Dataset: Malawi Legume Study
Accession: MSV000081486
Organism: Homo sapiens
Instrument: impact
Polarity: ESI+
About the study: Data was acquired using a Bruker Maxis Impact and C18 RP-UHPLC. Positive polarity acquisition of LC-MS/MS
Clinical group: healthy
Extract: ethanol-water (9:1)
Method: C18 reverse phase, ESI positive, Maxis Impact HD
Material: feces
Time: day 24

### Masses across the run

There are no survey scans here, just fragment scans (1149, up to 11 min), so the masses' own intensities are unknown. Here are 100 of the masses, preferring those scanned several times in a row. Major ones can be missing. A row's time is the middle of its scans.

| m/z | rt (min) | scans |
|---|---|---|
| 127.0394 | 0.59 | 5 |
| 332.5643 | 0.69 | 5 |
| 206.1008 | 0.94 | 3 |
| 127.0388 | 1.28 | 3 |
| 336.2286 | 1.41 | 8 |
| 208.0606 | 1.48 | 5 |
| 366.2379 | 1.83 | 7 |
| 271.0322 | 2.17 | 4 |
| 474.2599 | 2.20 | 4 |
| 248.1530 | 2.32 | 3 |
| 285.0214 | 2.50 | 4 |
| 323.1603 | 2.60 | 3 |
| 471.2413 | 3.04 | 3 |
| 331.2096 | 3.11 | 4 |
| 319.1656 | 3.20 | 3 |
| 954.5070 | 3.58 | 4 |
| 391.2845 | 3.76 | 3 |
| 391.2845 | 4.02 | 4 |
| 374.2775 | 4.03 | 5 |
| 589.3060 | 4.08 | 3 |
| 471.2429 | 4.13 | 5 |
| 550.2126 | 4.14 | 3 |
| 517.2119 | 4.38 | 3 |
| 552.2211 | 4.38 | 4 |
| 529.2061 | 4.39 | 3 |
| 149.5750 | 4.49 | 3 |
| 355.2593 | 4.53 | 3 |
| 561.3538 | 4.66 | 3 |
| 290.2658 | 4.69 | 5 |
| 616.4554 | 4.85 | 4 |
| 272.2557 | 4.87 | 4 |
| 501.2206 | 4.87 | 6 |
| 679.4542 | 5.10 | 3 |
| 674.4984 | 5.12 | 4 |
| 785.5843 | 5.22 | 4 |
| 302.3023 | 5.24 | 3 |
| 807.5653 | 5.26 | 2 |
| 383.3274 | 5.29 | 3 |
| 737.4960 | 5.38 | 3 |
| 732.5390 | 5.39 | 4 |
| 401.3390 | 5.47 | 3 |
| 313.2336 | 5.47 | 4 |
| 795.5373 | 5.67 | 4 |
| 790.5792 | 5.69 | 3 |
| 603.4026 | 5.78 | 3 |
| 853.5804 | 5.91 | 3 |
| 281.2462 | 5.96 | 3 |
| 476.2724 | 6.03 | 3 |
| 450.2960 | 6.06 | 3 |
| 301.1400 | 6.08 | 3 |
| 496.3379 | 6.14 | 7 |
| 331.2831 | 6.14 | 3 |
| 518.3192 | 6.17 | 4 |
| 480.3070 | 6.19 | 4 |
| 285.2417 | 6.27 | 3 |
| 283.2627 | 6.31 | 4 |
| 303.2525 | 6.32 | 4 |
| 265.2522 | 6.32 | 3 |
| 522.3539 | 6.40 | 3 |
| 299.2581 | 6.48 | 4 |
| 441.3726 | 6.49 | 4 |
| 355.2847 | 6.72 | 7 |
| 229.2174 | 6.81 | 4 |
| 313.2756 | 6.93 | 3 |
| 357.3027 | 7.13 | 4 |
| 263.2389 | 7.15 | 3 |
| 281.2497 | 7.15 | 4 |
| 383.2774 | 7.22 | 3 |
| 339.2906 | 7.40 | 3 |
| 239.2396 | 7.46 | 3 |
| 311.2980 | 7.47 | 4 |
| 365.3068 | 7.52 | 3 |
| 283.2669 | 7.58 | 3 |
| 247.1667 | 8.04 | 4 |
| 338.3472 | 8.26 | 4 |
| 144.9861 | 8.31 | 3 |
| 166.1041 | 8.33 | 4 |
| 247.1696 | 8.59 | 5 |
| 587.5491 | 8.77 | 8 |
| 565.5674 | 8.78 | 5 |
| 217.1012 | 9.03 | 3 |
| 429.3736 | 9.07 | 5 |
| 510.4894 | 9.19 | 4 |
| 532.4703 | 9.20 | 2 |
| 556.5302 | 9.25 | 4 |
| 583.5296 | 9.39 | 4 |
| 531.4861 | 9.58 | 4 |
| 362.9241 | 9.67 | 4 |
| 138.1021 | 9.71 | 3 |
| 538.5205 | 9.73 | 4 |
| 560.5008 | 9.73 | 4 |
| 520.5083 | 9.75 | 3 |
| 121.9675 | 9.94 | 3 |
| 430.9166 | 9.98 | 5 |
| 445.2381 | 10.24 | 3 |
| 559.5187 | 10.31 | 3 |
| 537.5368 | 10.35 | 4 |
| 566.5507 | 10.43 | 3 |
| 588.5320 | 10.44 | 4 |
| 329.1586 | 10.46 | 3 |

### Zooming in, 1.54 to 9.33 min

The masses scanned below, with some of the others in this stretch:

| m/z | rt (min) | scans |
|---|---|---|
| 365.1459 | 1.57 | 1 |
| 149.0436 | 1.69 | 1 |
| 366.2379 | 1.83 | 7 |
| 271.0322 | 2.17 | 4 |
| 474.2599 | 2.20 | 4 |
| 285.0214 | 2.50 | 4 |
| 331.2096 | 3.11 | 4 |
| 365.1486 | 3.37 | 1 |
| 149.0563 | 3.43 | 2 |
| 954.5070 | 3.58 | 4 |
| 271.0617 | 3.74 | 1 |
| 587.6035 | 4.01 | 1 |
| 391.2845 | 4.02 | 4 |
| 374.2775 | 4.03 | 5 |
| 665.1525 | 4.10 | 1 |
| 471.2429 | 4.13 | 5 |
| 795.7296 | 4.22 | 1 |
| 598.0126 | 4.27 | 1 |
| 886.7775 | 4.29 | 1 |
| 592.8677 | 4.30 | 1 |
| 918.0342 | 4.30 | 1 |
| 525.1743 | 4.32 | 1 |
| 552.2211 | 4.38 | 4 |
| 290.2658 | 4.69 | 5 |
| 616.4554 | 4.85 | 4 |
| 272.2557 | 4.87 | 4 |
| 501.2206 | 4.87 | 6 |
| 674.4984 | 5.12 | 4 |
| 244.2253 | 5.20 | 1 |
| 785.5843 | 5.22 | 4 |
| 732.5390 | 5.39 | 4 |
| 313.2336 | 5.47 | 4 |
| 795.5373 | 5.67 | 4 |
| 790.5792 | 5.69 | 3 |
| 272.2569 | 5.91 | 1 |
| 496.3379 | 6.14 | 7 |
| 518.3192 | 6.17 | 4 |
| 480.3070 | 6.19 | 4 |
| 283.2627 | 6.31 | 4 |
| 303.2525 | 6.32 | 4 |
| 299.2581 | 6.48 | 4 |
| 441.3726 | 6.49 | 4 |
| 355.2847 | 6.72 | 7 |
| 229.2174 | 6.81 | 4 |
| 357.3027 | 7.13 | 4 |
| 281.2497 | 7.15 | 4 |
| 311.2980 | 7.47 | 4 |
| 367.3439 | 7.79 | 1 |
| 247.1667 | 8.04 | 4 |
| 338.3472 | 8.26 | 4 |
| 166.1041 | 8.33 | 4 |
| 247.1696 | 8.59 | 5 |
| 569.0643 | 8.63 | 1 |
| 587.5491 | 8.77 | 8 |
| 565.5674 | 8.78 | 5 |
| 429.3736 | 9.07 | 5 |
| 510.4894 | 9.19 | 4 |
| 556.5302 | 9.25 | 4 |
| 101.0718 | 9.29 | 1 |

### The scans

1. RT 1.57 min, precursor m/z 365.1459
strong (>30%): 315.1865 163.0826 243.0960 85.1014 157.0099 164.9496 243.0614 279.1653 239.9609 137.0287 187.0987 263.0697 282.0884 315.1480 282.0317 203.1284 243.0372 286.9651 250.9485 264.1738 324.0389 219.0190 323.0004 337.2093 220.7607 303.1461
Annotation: Tentative composition C19H22N2NaO4+. This ion alone may not settle the call.

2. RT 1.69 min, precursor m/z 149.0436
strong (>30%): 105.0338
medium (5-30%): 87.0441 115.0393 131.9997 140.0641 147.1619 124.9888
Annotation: Low-mass fragments fit 115.0393 C5H7O3+, 87.0441 C4H7O2+.

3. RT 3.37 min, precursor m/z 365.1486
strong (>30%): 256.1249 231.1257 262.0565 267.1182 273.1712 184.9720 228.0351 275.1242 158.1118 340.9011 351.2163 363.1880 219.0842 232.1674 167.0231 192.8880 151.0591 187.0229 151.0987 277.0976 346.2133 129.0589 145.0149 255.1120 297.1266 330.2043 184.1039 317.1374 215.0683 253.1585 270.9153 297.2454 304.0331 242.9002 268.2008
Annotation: Tentative composition C19H22N2NaO4+. This ion alone may not settle the call.

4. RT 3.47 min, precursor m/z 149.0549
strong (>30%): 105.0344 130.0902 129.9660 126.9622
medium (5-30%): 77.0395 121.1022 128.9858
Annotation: No annotation.

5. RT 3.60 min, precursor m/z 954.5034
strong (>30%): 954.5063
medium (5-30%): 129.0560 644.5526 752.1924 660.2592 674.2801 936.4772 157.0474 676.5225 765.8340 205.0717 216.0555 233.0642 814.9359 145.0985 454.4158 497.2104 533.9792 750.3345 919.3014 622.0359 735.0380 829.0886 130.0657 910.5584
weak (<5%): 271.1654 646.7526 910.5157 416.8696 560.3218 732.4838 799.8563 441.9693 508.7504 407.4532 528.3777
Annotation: Ion C48H76NO18+, likely [M+H]+ of C48H75NO18; structure open. This scan alone may not settle the call. (p = 0.85).
Assigned peaks:
954.5063 C48H76NO18+ precursor
910.5157 C47H76NO16+ (CO2 lost)
750.3345 C37H52NO15+
560.3218 C31H46NO8+
528.3777 C25H54NO10+
233.0642 C9H13O7+
205.0717 C8H13O6+
130.0657 C9H8N+
129.0560 C6H9O3+

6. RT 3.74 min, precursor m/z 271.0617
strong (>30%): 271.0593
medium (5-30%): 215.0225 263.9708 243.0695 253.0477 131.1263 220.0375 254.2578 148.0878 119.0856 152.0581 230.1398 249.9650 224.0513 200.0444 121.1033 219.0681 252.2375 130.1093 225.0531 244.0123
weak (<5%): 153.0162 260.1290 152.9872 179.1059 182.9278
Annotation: The ion is C15H11O5+. This scan alone may not settle the call.

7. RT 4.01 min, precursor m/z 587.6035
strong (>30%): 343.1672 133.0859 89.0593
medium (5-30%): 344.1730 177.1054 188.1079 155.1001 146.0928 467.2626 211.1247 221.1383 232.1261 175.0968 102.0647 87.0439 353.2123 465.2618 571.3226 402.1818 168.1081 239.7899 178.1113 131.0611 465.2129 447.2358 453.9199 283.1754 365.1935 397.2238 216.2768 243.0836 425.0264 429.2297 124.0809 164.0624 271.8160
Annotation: Low-mass fragments fit 89.0593 C4H9O2+, 87.0439 C4H7O2+.

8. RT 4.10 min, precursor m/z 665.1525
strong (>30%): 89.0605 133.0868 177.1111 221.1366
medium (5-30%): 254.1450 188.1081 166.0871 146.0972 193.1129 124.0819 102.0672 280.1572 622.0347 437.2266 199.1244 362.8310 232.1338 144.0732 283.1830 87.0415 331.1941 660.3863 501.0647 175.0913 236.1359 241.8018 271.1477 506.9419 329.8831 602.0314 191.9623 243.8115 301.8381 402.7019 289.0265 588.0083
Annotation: Low-mass fragments fit 146.0972 C10H12N+, 89.0605 C4H9O2+.

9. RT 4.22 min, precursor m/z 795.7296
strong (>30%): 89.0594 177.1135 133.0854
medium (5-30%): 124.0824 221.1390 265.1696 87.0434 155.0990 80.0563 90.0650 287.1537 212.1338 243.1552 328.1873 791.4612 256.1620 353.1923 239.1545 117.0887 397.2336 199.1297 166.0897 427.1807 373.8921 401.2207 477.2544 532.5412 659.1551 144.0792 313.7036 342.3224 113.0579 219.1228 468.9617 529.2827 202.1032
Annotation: Low-mass fragments fit 89.0594 C4H9O2+, 87.0434 C4H7O2+.

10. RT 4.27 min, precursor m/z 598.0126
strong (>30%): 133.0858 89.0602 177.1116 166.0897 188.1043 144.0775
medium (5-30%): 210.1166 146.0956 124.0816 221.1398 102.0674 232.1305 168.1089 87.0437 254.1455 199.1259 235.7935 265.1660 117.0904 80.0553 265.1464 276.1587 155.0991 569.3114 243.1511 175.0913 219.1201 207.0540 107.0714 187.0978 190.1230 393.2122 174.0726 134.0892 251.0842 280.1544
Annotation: Low-mass fragments fit 89.0602 C4H9O2+, 87.0437 C4H7O2+.

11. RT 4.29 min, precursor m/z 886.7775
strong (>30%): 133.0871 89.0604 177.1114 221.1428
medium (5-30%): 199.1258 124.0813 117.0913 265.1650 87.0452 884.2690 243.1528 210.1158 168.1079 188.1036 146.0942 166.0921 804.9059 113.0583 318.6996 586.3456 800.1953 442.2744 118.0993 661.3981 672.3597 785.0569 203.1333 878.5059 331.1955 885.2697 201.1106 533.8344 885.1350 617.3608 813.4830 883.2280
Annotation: Low-mass fragments fit 89.0604 C4H9O2+, 87.0452 C4H7O2+.

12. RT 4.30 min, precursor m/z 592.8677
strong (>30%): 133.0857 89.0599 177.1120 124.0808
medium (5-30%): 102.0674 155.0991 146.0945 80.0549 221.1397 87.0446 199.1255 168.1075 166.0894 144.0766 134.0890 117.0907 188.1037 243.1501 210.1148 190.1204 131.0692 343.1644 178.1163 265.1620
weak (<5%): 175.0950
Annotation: Low-mass fragments fit 89.0599 C4H9O2+, 87.0446 C4H7O2+.

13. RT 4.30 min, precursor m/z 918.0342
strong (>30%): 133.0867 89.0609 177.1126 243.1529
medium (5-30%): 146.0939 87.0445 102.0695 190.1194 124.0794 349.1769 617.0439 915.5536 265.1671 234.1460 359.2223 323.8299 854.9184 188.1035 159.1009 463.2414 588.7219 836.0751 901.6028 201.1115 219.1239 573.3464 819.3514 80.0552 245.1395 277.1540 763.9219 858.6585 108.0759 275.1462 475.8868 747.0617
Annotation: Low-mass fragments fit 133.0867 C6H13O3+, 89.0609 C4H9O2+, 87.0445 C4H7O2+.

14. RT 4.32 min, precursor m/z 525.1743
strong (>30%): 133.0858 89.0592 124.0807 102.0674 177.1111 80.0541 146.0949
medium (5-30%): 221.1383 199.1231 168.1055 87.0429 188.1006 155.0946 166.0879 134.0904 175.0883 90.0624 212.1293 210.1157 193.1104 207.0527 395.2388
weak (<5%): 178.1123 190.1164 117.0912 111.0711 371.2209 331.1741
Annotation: Low-mass fragments fit 89.0592 C4H9O2+, 87.0429 C4H7O2+.

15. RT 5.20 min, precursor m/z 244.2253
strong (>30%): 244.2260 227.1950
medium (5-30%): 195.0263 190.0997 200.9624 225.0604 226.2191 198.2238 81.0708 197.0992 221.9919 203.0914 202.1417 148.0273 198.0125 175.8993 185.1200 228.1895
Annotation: The ion is C14H30NO2+. This scan alone may not settle the call.

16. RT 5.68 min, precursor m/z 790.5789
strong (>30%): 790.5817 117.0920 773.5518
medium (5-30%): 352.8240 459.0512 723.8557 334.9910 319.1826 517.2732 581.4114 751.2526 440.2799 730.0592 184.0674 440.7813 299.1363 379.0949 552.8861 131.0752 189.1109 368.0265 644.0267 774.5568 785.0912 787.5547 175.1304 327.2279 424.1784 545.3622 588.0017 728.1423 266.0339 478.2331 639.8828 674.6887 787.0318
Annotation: Mass differences fit NH3 to 773.5518. Low-mass fragments fit 117.0920 C6H13O2+.

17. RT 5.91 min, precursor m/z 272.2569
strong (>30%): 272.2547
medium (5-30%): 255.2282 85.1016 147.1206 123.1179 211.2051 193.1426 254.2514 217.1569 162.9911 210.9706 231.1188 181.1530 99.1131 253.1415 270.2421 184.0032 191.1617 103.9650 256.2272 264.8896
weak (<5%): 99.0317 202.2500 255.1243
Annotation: Low-mass fragments fit 85.1016 C6H13+.

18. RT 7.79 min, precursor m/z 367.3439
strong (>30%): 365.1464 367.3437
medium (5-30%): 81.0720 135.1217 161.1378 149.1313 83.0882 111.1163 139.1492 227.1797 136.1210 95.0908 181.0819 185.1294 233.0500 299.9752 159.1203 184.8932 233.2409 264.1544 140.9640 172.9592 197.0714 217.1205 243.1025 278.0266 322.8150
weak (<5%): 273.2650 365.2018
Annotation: Low-mass fragments fit 139.1492 C10H19+, 111.1163 C8H15+.

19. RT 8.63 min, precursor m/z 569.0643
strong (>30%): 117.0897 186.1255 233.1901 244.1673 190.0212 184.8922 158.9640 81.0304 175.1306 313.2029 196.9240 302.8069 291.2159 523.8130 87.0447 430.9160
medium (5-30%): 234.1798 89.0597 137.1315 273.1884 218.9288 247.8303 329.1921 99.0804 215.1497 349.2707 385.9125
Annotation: Low-mass fragments fit 89.0597 C4H9O2+, 87.0447 C4H7O2+.

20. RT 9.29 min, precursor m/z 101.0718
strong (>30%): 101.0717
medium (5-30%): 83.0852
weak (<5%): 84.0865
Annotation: Tentative composition C4H9N2O+. This scan alone may not settle the call.

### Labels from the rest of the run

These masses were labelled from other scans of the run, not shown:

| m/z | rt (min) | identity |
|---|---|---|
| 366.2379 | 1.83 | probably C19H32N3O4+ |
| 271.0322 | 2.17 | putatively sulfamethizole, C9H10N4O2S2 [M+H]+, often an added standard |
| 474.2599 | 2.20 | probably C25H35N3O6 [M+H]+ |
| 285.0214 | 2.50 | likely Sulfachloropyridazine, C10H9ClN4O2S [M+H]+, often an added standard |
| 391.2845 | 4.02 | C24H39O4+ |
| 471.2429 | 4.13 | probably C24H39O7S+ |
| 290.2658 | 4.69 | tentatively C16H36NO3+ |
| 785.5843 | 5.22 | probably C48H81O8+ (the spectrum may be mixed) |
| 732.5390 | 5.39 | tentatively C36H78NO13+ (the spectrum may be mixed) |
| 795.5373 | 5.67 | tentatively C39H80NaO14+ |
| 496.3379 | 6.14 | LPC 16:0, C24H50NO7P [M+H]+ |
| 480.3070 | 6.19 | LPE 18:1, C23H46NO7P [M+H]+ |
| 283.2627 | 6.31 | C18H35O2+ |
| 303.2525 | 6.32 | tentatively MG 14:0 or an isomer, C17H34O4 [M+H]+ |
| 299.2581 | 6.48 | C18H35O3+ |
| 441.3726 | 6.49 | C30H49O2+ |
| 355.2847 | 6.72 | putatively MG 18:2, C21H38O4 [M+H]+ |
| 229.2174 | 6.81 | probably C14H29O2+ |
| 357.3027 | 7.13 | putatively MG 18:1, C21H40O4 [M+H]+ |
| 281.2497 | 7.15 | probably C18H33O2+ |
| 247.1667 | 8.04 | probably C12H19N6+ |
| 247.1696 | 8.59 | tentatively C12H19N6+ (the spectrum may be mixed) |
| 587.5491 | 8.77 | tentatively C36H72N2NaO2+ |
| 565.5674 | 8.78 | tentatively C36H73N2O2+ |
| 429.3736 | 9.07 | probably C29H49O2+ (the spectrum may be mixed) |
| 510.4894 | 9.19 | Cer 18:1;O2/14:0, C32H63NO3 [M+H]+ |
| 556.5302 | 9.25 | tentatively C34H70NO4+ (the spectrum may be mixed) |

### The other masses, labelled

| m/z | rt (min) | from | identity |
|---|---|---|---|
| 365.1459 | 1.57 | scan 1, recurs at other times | tentatively C19H22N2NaO4+ (perhaps background, or a peak's tail) |
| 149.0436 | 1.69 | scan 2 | not assigned |
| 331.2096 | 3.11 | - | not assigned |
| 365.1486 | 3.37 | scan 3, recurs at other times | tentatively C19H22N2NaO4+ (perhaps background, or a peak's tail) |
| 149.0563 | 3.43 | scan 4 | not assigned |
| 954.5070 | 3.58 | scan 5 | probably C48H75NO18 [M+H]+ |
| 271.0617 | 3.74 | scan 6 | probably C15H11O5+ |
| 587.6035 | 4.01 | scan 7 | not assigned |
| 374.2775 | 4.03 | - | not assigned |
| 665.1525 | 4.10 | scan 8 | not assigned |
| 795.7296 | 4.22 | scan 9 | not assigned |
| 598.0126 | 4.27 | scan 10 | not assigned |
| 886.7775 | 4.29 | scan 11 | not assigned |
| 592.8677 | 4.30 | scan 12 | not assigned |
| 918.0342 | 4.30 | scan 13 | not assigned |
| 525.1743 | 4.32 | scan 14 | not assigned |
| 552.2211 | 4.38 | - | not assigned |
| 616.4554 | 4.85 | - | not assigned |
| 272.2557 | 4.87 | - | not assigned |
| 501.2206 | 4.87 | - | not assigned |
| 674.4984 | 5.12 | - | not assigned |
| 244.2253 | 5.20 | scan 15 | probably C14H30NO2+ |
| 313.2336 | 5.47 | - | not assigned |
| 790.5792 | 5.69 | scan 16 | not assigned |
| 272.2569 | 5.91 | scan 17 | not assigned |
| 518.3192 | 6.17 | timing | probably [M+Na]+ of the molecule that gives 496.3379 (LPC 16:0) |
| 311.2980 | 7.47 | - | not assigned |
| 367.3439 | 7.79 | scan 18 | not assigned |
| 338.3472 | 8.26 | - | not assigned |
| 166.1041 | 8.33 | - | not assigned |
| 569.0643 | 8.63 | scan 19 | not assigned |
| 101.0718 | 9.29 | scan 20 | tentatively C4H9N2O+ |

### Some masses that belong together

- At 6.14 min, 2 masses probably come from one molecule, LPC 16:0 (C24H50NO7P): 496.3379 [M+H]+ and 518.3192 [M+Na]+.